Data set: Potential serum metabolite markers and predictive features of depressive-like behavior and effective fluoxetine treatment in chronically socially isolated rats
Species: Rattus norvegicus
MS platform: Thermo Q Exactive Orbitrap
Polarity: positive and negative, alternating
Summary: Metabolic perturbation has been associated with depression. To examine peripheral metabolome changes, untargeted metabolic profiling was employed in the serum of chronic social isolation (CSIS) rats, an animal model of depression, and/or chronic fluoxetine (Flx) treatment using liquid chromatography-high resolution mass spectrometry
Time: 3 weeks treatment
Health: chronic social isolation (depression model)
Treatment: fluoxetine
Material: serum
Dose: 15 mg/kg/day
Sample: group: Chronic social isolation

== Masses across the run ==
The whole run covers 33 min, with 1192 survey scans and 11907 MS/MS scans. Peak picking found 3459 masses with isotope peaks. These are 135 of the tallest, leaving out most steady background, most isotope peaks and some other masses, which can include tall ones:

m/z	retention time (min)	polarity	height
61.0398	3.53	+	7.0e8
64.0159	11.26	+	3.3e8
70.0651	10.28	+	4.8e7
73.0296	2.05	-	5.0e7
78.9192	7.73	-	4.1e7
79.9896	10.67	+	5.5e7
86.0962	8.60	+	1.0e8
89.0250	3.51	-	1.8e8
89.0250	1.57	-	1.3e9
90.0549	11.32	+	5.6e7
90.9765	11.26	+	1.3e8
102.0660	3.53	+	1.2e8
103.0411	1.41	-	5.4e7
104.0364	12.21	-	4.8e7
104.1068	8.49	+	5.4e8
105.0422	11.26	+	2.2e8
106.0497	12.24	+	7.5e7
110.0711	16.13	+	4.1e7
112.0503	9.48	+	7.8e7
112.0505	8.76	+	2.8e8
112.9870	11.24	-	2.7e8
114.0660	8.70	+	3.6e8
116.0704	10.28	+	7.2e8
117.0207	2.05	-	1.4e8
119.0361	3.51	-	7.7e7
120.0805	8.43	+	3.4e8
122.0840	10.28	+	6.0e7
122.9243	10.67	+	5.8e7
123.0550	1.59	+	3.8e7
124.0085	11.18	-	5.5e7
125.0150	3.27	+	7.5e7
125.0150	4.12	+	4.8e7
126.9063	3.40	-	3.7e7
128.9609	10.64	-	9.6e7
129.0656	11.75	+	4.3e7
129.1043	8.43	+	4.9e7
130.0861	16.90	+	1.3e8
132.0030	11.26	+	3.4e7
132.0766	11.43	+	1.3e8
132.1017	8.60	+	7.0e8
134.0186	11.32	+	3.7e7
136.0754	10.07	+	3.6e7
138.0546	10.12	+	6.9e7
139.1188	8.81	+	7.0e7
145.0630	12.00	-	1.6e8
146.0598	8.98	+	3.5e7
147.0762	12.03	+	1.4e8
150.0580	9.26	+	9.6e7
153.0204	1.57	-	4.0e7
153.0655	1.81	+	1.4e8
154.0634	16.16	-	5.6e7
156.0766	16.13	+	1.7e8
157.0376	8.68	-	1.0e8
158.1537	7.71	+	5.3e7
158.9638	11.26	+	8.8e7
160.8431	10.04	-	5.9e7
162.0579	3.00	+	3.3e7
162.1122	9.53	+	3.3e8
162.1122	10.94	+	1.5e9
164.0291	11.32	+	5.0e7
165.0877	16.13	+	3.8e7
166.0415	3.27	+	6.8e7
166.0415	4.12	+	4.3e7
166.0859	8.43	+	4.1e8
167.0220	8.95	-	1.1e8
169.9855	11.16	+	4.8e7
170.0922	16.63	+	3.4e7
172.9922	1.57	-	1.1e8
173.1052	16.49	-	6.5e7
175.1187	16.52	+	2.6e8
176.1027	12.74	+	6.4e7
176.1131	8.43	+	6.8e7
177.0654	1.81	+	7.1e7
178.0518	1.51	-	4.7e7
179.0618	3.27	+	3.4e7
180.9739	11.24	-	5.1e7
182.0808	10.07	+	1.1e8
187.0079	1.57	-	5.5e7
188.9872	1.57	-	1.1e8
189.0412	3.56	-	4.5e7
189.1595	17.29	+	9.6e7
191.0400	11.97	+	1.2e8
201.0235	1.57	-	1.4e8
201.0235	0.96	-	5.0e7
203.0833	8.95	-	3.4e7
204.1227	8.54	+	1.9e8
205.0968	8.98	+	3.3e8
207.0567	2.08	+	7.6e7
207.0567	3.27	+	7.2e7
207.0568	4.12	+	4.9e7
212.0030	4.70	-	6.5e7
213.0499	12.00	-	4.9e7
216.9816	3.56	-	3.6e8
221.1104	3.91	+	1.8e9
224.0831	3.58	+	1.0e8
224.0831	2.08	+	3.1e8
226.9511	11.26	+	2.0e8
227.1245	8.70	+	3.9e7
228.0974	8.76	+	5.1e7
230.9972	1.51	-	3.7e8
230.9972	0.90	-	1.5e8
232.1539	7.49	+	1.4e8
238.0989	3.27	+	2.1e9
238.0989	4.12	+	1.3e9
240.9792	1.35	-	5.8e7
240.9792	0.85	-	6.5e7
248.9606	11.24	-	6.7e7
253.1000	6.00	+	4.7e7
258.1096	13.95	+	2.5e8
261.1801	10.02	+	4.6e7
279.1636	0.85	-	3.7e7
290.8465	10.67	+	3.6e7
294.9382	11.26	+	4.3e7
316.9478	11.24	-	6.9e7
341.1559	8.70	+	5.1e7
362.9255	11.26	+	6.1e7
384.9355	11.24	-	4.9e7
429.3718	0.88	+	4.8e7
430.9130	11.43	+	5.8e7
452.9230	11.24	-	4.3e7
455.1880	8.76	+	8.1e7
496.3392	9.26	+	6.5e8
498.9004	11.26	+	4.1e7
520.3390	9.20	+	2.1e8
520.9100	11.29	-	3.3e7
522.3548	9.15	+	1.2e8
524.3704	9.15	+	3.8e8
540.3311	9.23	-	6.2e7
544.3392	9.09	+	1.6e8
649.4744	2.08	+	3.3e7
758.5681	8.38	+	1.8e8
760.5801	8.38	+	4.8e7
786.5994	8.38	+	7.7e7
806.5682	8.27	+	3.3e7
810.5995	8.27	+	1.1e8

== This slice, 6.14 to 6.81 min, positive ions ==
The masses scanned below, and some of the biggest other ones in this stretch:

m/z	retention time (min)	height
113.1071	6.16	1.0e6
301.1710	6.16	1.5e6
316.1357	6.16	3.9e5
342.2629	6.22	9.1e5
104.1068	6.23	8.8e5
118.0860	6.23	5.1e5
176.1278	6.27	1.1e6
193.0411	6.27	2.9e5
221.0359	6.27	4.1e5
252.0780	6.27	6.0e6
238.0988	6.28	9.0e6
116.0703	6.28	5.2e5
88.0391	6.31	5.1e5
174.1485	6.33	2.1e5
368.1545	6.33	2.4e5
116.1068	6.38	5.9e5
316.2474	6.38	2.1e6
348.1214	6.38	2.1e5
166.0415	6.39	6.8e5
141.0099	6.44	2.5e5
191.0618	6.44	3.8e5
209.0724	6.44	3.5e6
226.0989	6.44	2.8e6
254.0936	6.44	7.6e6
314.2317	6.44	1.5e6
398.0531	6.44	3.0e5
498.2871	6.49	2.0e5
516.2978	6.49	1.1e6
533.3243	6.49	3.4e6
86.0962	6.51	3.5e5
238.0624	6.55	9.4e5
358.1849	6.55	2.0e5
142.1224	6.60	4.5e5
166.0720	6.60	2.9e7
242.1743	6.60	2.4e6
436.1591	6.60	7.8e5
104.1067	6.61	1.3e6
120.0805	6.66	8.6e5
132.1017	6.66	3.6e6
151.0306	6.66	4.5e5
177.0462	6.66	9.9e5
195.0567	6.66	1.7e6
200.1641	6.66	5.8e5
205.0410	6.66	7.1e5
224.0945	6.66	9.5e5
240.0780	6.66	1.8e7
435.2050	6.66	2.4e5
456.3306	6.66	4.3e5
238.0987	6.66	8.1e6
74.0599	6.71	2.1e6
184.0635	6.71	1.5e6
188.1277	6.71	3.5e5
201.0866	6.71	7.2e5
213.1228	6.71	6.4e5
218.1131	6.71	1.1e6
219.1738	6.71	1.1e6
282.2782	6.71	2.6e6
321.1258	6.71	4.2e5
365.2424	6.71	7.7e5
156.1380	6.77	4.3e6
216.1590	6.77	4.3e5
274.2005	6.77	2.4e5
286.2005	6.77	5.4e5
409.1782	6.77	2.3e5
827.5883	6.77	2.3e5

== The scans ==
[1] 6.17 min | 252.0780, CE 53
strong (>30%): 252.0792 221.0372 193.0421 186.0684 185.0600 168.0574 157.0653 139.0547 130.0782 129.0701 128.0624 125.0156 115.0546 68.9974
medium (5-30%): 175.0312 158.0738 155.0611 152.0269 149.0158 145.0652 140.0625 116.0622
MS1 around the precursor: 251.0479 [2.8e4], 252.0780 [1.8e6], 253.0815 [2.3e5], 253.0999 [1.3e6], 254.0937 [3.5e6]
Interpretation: C13H15ClNO2+; most likely C13H14ClNO2 as [M+H]+. No structure assigned.
Annotated peaks:
- 68.9974 = C3HO2+
- 115.0546 = C9H7+
- 125.0156 = C7H6Cl+
- 128.0624 = C10H8+•
- 129.0701 = C10H9+
- 130.0782 = C10H10+•
- 139.0547 = C11H7+
- 140.0625 = C11H8+•
- 145.0652 = C10H9O+
- 149.0158 = C9H6Cl+
- 152.0269 = C8H7ClN+
- 157.0653 = C11H9O+ loss of C2H6ClNO
- 168.0574 = C9H11ClN+ loss of C4H4O2
- 175.0312 = C11H8Cl+ loss of C2H7NO2
- 185.0600 = C9H12ClNO+•
- 186.0684 = C9H13ClNO+ loss of C4H2O
- 193.0421 = C11H10ClO+ loss of C2H5NO
- 221.0372 = C12H10ClO2+ loss of CH5N
- 252.0792 = precursor

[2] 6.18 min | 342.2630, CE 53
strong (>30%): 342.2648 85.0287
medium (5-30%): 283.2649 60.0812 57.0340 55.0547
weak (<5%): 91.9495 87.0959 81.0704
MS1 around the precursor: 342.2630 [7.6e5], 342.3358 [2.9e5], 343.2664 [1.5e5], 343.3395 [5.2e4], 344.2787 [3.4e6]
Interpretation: Composition C19H36NO4+; not identified further. Likely class: Fatty Acyls.
Annotated peaks:
- 55.0547 = C4H7+
- 57.0340 = C3H5O+
- 60.0812 = C3H10N+
- 81.0704 = C6H9+
- 85.0287 = C4H5O2+
- 283.2649 = C18H35O2+ loss of CHNO2
- 342.2648 = precursor

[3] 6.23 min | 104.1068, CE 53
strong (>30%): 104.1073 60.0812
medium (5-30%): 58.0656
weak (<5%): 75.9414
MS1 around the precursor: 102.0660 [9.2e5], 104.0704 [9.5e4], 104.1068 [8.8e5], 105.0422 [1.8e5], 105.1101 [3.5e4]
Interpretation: Composition C5H14NO+; not identified further. Likely class: Organonitrogen compounds.
Annotated peaks:
- 58.0656 = C3H8N+ loss of C2H6O
- 60.0812 = C3H10N+ loss of C2H4O
- 104.1073 = precursor

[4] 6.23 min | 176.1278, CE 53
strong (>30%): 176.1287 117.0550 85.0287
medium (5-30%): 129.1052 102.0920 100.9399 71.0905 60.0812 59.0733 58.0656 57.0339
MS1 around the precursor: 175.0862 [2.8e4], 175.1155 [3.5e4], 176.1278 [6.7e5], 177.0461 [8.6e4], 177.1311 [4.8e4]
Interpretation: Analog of Carnitine (C[N+](C)(C)CC(O)CC(=O)[O-]); mass difference +14.0157, +CH2. (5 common, 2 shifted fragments) That gives C8H17NO3 ([M+H]+). Probably one more CH2 (methylated form or homolog); the site is not known. The link is tentative.
Annotated peaks:
- 57.0339 = C3H5O+
- 58.0656 = C3H8N+
- 60.0812 = C3H10N+
- 85.0287 = C4H5O2+
- 102.0920 = C5H12NO+ loss of C3H6O2
- 117.0550 = C5H9O3+ loss of C3H9N
- 176.1287 = precursor

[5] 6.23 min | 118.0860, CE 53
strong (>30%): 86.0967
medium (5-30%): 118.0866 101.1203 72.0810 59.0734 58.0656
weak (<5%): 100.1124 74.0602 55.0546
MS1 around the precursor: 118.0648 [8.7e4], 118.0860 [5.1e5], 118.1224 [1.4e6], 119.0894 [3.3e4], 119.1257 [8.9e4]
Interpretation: Composition C5H12NO2+; not identified further. The spectrum may be mixed.

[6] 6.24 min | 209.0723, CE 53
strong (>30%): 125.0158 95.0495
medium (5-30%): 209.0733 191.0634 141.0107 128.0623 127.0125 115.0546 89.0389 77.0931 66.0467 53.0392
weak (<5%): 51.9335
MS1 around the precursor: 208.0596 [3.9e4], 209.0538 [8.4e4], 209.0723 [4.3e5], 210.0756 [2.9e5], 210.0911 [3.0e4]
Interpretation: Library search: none. No formula scored well. Losses from the precursor: C5H8 to 141.0107.

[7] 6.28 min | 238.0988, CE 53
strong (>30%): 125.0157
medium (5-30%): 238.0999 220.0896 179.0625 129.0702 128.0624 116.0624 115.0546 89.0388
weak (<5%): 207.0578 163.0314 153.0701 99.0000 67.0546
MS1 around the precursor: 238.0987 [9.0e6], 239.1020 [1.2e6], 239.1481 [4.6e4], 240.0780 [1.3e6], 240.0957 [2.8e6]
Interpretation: Level 2: Ketamine | C13H16ClNO | [M+H]+ | CNC1(c2ccccc2Cl)CCCCC1=O. (Benzenoids / Benzene and substituted derivatives).
Annotated peaks:
- 67.0546 = C5H7+
- 89.0388 = C7H5+
- 99.0000 = C5H4Cl+
- 115.0546 = C9H7+
- 125.0157 = C7H6Cl+ chlorobenzyl
- 128.0624 = C10H8+•
- 129.0702 = C10H9+
- 163.0314 = C10H8Cl+ loss of C3H9NO
- 238.0999 = precursor

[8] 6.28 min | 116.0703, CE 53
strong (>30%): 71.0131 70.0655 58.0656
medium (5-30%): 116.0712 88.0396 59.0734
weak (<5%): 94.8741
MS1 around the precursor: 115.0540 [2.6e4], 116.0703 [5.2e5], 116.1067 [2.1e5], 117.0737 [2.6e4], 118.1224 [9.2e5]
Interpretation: C5H10NO2+; most likely C5H9NO2 as [M+H]+. No structure assigned.
Annotated peaks:
- 58.0656 = C3H8N+ loss of C2H2O2
- 70.0655 = C4H8N+ loss of CH2O2
- 71.0131 = C3H3O2+ loss of C2H7N
- 88.0396 = C3H6NO2+ loss of C2H4
- 116.0712 = precursor

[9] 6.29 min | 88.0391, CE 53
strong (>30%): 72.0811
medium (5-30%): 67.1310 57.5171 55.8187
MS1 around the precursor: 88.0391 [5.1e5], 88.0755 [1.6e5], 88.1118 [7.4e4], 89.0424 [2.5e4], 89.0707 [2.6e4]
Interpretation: Composition C3H6NO2+; not identified further. This scan alone may not settle the call. Much of the strong signal is not assigned to this ion.

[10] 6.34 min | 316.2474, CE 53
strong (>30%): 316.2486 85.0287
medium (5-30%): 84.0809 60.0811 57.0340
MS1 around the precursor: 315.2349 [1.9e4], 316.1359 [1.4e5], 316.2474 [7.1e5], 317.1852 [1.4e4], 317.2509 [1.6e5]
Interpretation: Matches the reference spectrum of CAR 10:0: C17H33NO4, ion [M+H]+. Compound class: acylcarnitine.
Annotated peaks:
- 57.0340 = C3H5O+
- 60.0811 = C3H10N+
- 84.0809 = C5H10N+
- 85.0287 = C4H5O2+
- 316.2486 = precursor

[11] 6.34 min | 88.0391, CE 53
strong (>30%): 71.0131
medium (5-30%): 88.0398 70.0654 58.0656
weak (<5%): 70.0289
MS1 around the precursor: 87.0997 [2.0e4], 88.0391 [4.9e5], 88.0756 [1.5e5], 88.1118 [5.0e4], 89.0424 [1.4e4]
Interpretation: Composition C3H6NO2+; not identified further.
Annotated peaks:
- 71.0131 = C3H3O2+ loss of NH3
- 88.0398 = precursor

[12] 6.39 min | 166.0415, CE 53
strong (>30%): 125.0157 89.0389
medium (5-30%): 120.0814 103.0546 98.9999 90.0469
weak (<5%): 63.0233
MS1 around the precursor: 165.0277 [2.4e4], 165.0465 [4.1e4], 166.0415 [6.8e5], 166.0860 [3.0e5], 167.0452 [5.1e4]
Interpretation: Composition C9H9ClN+; not identified further. Likely class: Benzene and substituted derivatives.
Annotated peaks:
- 89.0389 = C7H5+ loss of C2H4ClN
- 90.0469 = C7H6+•
- 98.9999 = C5H4Cl+ loss of C4H5N
- 103.0546 = C8H7+ loss of CH2ClN
- 125.0157 = C7H6Cl+ loss of C2H3N

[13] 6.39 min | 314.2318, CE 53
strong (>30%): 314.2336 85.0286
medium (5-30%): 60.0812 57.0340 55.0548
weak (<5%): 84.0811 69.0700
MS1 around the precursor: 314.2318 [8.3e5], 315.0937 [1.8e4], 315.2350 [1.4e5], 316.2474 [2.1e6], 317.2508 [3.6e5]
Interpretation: Composition C17H32NO4+; not identified further. Likely class: Fatty Acyls.
Annotated peaks:
- 55.0548 = C4H7+
- 57.0340 = C3H5O+
- 60.0812 = C3H10N+
- 84.0811 = C5H10N+
- 85.0286 = C4H5O2+
- 314.2336 = precursor

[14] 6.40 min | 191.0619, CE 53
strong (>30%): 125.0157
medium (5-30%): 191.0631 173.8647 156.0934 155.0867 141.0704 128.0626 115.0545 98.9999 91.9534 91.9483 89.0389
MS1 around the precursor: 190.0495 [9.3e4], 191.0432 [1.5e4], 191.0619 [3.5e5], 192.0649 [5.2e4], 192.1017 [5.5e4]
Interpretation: Composition C12H12Cl+; not identified further. Likely class: Benzene and substituted derivatives.
Annotated peaks:
- 89.0389 = C7H5+
- 98.9999 = C5H4Cl+ loss of C7H8
- 115.0545 = C9H7+ loss of C3H5Cl
- 125.0157 = C7H6Cl+ loss of C5H6
- 141.0704 = C11H9+ loss of CH3Cl
- 155.0867 = C12H11+ loss of HCl
- 156.0934 = C12H12+•
- 191.0631 = precursor

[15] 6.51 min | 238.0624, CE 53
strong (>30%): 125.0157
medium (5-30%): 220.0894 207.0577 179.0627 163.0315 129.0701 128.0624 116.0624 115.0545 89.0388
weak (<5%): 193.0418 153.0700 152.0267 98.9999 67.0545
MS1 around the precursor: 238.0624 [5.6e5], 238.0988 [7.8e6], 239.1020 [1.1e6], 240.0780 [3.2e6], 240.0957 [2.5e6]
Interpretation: Composition C12H13ClNO2+; not identified further. Likely class: Benzene and substituted derivatives.
Annotated peaks:
- 89.0388 = C7H5+
- 115.0545 = C9H7+
- 125.0157 = C7H6Cl+
- 128.0624 = C10H8+•
- 129.0701 = C10H9+
- 163.0315 = C10H8Cl+ loss of C2H5NO2
- 179.0627 = C11H12Cl+ loss of CHNO2

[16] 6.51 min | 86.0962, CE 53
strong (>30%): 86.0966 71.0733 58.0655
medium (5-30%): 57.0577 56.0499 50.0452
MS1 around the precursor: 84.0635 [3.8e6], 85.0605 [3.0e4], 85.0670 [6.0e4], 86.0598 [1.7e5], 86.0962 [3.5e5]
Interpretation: Composition C5H12N+; not identified further. Likely class: Organonitrogen compounds.
Annotated peaks:
- 56.0499 = C3H6N+ loss of C2H6
- 58.0655 = C3H8N+ loss of C2H4
- 86.0966 = precursor

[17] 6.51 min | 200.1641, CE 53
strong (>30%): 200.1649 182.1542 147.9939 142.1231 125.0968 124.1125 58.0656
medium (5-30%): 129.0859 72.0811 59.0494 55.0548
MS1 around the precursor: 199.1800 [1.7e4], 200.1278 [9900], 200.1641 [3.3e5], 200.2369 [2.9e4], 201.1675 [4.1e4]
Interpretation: Ion formula probably C11H22NO2+.
Annotated peaks:
- 55.0548 = C4H7+
- 58.0656 = C3H8N+
- 59.0494 = C3H7O+
- 72.0811 = C4H10N+
- 124.1125 = C8H14N+ loss of C3H8O2
- 125.0968 = C8H13O+ loss of C3H9NO
- 142.1231 = C8H16NO+ loss of C3H6O
- 182.1542 = C11H20NO+ loss of H2O
- 200.1649 = precursor

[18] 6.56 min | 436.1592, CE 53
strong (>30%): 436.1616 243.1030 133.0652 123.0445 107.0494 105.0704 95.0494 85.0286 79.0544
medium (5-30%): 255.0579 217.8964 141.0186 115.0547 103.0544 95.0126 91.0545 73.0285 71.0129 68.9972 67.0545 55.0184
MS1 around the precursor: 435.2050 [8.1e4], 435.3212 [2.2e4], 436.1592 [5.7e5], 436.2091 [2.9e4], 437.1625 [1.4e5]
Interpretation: C21H26NO9+; most likely C21H22O9 as [M+NH4]+. No structure assigned. Likely class: Isoflavonoids.
Annotated peaks:
- 55.0184 = C3H3O+
- 67.0545 = C5H7+
- 68.9972 = C3HO2+
- 71.0129 = C3H3O2+
- 73.0285 = C3H5O2+
- 79.0544 = C6H7+
- 85.0286 = C4H5O2+
- 91.0545 = C7H7+
- 95.0126 = C5H3O2+
- 95.0494 = C6H7O+
- 103.0544 = C8H7+
- 105.0704 = C8H9+
- 107.0494 = C7H7O+
- 115.0547 = C9H7+
- 123.0445 = C7H7O2+
- 133.0652 = C9H9O+
- 141.0186 = C6H5O4+
- 243.1030 = C15H15O3+
- 436.1616 = precursor
Possible structures for C21H22O9 [M+NH4]+ (probability):
- Equol 7-O-glucuronide, O=C(O)C1OC(Oc2ccc3c(c2)OCC(c2ccc(O)cc2)C3)C(O)C(O)C1O, p=0.33
- Equol 4'-O-glucuronide, O=C(O)C1OC(Oc2ccc(C3COc4cc(O)ccc4C3)cc2)C(O)C(O)C1O, p=0.06
- something else, p=0.61

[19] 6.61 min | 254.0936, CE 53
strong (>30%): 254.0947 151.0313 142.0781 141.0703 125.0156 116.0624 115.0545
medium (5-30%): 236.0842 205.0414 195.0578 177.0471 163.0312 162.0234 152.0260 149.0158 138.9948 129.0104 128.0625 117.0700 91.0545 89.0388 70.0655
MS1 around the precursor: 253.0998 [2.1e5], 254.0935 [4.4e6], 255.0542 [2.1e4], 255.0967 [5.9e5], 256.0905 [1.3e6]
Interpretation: Composition C13H17ClNO2+; not identified further.
Annotated peaks:
- 70.0655 = C4H8N+
- 89.0388 = C7H5+
- 91.0545 = C7H7+
- 115.0545 = C9H7+
- 116.0624 = C9H8+•
- 117.0700 = C9H9+
- 125.0156 = C7H6Cl+
- 128.0625 = C10H8+•
- 129.0104 = C6H6ClO+
- 138.9948 = C7H4ClO+
- 141.0703 = C11H9+
- 142.0781 = C11H10+•
- 149.0158 = C9H6Cl+
- 151.0313 = C9H8Cl+
- 152.0260 = C8H7ClN+
- 163.0312 = C10H8Cl+ loss of C3H9NO2
- 177.0471 = C11H10Cl+ loss of C2H7NO2
- 195.0578 = C11H12ClO+ loss of C2H5NO
- 205.0414 = C12H10ClO+
- 236.0842 = C13H15ClNO+ loss of H2O
- 254.0947 = precursor

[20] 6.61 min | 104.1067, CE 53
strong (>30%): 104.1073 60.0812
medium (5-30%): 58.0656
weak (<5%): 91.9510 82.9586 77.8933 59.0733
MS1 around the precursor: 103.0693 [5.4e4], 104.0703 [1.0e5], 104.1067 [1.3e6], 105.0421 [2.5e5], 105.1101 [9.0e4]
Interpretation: Composition C5H14NO+; not identified further. Likely class: Organonitrogen compounds. Possibly formed in the source.
Annotated peaks:
- 58.0656 = C3H8N+ loss of C2H6O
- 60.0812 = C3H10N+ loss of C2H4O
- 104.1073 = precursor

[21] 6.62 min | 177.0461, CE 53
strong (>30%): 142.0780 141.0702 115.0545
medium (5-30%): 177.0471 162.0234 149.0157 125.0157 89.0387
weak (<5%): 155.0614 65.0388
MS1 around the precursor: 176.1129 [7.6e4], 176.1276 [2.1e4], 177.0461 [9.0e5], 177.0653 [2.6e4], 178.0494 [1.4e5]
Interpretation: Composition C11H10Cl+; not identified further. Possibly formed in the source.
Annotated peaks:
- 89.0387 = C7H5+ loss of C4H5Cl
- 115.0545 = C9H7+ loss of C2H3Cl
- 125.0157 = C7H6Cl+ loss of C4H4
- 141.0702 = C11H9+ loss of HCl
- 142.0780 = C11H10+•
- 149.0157 = C9H6Cl+ loss of C2H4
- 177.0471 = precursor

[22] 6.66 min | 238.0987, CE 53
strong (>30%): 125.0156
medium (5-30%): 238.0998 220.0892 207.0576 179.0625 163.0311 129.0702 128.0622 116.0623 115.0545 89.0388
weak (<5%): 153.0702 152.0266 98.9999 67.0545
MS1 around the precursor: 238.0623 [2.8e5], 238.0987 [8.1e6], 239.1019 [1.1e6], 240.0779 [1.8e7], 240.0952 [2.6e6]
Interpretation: [M+H]+ of Ketamine (C13H16ClNO); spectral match. CNC1(c2ccccc2Cl)CCCCC1=O. Class: Benzene and substituted derivatives.
Annotated peaks:
- 67.0545 = C5H7+
- 89.0388 = C7H5+
- 98.9999 = C5H4Cl+
- 115.0545 = C9H7+
- 125.0156 = C7H6Cl+ chlorobenzyl
- 128.0622 = C10H8+•
- 129.0702 = C10H9+
- 152.0266 = C8H7ClN+ loss of C5H10O
- 163.0311 = C10H8Cl+ loss of C3H9NO
- 238.0998 = precursor

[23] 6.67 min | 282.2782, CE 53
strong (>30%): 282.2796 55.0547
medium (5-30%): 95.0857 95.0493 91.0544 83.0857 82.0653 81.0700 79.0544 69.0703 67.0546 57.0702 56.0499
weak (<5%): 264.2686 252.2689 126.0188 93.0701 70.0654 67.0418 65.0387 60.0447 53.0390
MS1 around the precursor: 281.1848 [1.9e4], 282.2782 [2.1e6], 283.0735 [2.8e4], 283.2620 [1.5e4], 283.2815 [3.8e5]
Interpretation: Composition C18H36NO+; not identified further.
Annotated peaks:
- 53.0390 = C4H5+
- 55.0547 = C4H7+
- 56.0499 = C3H6N+
- 57.0702 = C4H9+
- 60.0447 = C2H6NO+
- 65.0387 = C5H5+
- 67.0546 = C5H7+
- 69.0703 = C5H9+
- 70.0654 = C4H8N+
- 79.0544 = C6H7+
- 81.0700 = C6H9+
- 82.0653 = C5H8N+
- 83.0857 = C6H11+
- 91.0544 = C7H7+
- 93.0701 = C7H9+
- 95.0493 = C6H7O+
- 95.0857 = C7H11+
- 252.2689 = C17H34N+ loss of CH2O
- 264.2686 = C18H34N+ loss of H2O
- 282.2796 = precursor

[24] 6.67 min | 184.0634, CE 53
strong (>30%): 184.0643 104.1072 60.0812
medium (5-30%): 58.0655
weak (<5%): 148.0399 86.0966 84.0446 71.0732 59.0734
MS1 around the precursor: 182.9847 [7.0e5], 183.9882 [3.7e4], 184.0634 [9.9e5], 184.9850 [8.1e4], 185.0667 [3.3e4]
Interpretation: Composition C5H14NO4S+; not identified further. Likely class: Organic sulfuric acids and derivatives.
Annotated peaks:
- 58.0655 = C3H8N+
- 60.0812 = C3H10N+
- 86.0966 = C5H12N+ loss of H2O4S
- 104.1072 = C5H14NO+ loss of SO3
- 184.0643 = precursor

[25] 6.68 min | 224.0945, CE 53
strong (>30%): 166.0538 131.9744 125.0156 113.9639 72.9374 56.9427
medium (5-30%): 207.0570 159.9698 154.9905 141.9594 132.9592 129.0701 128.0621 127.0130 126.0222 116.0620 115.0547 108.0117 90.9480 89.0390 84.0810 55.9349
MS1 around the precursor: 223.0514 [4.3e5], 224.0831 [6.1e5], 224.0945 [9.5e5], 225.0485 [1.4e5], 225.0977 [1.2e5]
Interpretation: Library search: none. No formula scored well.

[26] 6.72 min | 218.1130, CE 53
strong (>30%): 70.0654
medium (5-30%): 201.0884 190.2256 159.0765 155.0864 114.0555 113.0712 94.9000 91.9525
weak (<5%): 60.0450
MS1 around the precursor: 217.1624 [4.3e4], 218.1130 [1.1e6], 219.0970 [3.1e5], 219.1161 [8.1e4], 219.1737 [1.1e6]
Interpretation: [M+H]+ of C8H15N3O4. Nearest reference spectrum Acetylcitrulline, CC(O)=NC(CCCNC(=N)O)C(=O)O; the fit is partial, so an isomer is as likely. Class: Organic acids and derivatives > Carboxylic acids and derivatives.
Annotated peaks:
- 60.0450 = C2H6NO+
- 70.0654 = C4H8N+
- 113.0712 = C5H9N2O+
- 114.0555 = C5H8NO2+
- 159.0765 = C6H11N2O3+ loss of C2H5NO
- 201.0884 = C8H13N2O4+ loss of NH3

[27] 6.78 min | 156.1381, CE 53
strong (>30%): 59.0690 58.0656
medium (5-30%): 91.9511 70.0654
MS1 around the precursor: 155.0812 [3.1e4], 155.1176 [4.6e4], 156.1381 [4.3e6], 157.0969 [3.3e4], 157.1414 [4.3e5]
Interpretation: Likely Triacetonamine, CC1(C)CC(=O)CC(C)(C)N1 (C9H17NO, [M+H]+). Likely class: Piperidines.
Annotated peaks:
- 58.0656 = C3H8N+ loss of C6H10O
- 70.0654 = C4H8N+ loss of C5H10O
Possible structures for C9H17NO [M+H]+ (probability):
- Triacetonamine, CC1(C)CC(=O)CC(C)(C)N1, p=0.86
- something else, p=0.14

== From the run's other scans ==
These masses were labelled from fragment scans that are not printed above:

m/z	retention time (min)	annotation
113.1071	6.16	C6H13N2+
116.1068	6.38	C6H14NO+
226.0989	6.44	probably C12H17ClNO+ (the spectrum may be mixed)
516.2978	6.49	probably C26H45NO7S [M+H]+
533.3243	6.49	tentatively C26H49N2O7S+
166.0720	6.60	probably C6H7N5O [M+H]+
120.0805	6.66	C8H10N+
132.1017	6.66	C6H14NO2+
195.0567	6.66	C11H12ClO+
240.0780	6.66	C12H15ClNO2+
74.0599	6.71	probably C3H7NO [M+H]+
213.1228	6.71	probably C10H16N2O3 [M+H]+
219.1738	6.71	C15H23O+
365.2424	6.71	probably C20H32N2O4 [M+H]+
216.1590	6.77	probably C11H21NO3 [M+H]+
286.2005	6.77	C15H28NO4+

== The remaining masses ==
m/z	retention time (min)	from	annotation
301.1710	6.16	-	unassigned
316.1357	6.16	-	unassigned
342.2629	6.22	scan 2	C19H36NO4+
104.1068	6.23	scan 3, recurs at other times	C5H14NO+ (perhaps background, or a peak's tail)
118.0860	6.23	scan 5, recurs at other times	probably C5H12NO2+ (the spectrum may be mixed) (perhaps background, or a peak's tail)
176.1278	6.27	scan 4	probably C8H17NO3 [M+H]+
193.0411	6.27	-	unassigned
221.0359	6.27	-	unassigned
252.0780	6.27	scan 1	probably C13H14ClNO2 [M+H]+
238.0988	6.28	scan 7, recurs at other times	putatively Ketamine, C13H16ClNO [M+H]+ (perhaps background, or a peak's tail)
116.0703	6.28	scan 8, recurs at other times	probably C5H9NO2 [M+H]+ (perhaps background, or a peak's tail)
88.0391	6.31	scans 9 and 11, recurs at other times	probably C3H6NO2+ (the spectrum may be mixed) (perhaps background, or a peak's tail)
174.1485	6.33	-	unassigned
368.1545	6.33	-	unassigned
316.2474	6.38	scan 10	putatively CAR 10:0, C17H33NO4 [M+H]+
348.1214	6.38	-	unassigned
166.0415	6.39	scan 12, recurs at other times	C9H9ClN+ (perhaps background, or a peak's tail)
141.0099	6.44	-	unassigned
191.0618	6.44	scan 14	C12H12Cl+
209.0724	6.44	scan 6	unassigned
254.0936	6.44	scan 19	C13H17ClNO2+
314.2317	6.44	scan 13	C17H32NO4+
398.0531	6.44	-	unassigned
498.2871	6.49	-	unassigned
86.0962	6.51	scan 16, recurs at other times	C5H12N+ (perhaps background, or a peak's tail)
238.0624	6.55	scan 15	C12H13ClNO2+
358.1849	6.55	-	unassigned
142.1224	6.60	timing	probably an in-source fragment of the molecule that gives 200.1641 (tentatively C11H22NO2+)
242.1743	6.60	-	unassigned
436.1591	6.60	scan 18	probably C21H22O9 [M+NH4]+
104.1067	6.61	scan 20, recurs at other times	C5H14NO+ (perhaps background, or a peak's tail)
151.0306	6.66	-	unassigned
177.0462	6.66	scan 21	C11H10Cl+
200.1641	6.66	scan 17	tentatively C11H22NO2+
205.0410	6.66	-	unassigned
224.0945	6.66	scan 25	unassigned
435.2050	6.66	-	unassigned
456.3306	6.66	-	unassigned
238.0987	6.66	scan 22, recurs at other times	putatively Ketamine, C13H16ClNO [M+H]+ (perhaps background, or a peak's tail)
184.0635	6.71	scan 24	C5H14NO4S+
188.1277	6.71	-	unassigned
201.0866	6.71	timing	probably [M+H-NH3]+ of the molecule that gives 218.1131 (tentatively Acetylcitrulline or an isomer)
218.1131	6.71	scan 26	tentatively Acetylcitrulline or an isomer, C8H15N3O4 [M+H]+
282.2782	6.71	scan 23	C18H36NO+
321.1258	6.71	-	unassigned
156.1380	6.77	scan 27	likely Triacetonamine, C9H17NO [M+H]+, usually a lab contaminant
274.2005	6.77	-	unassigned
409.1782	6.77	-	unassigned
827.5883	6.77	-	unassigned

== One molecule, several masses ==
- At 6.71 min, 2 masses probably come from one molecule, tentatively Acetylcitrulline or an isomer (C8H15N3O4): 218.1131 [M+H]+ and 201.0866 [M+H-NH3]+.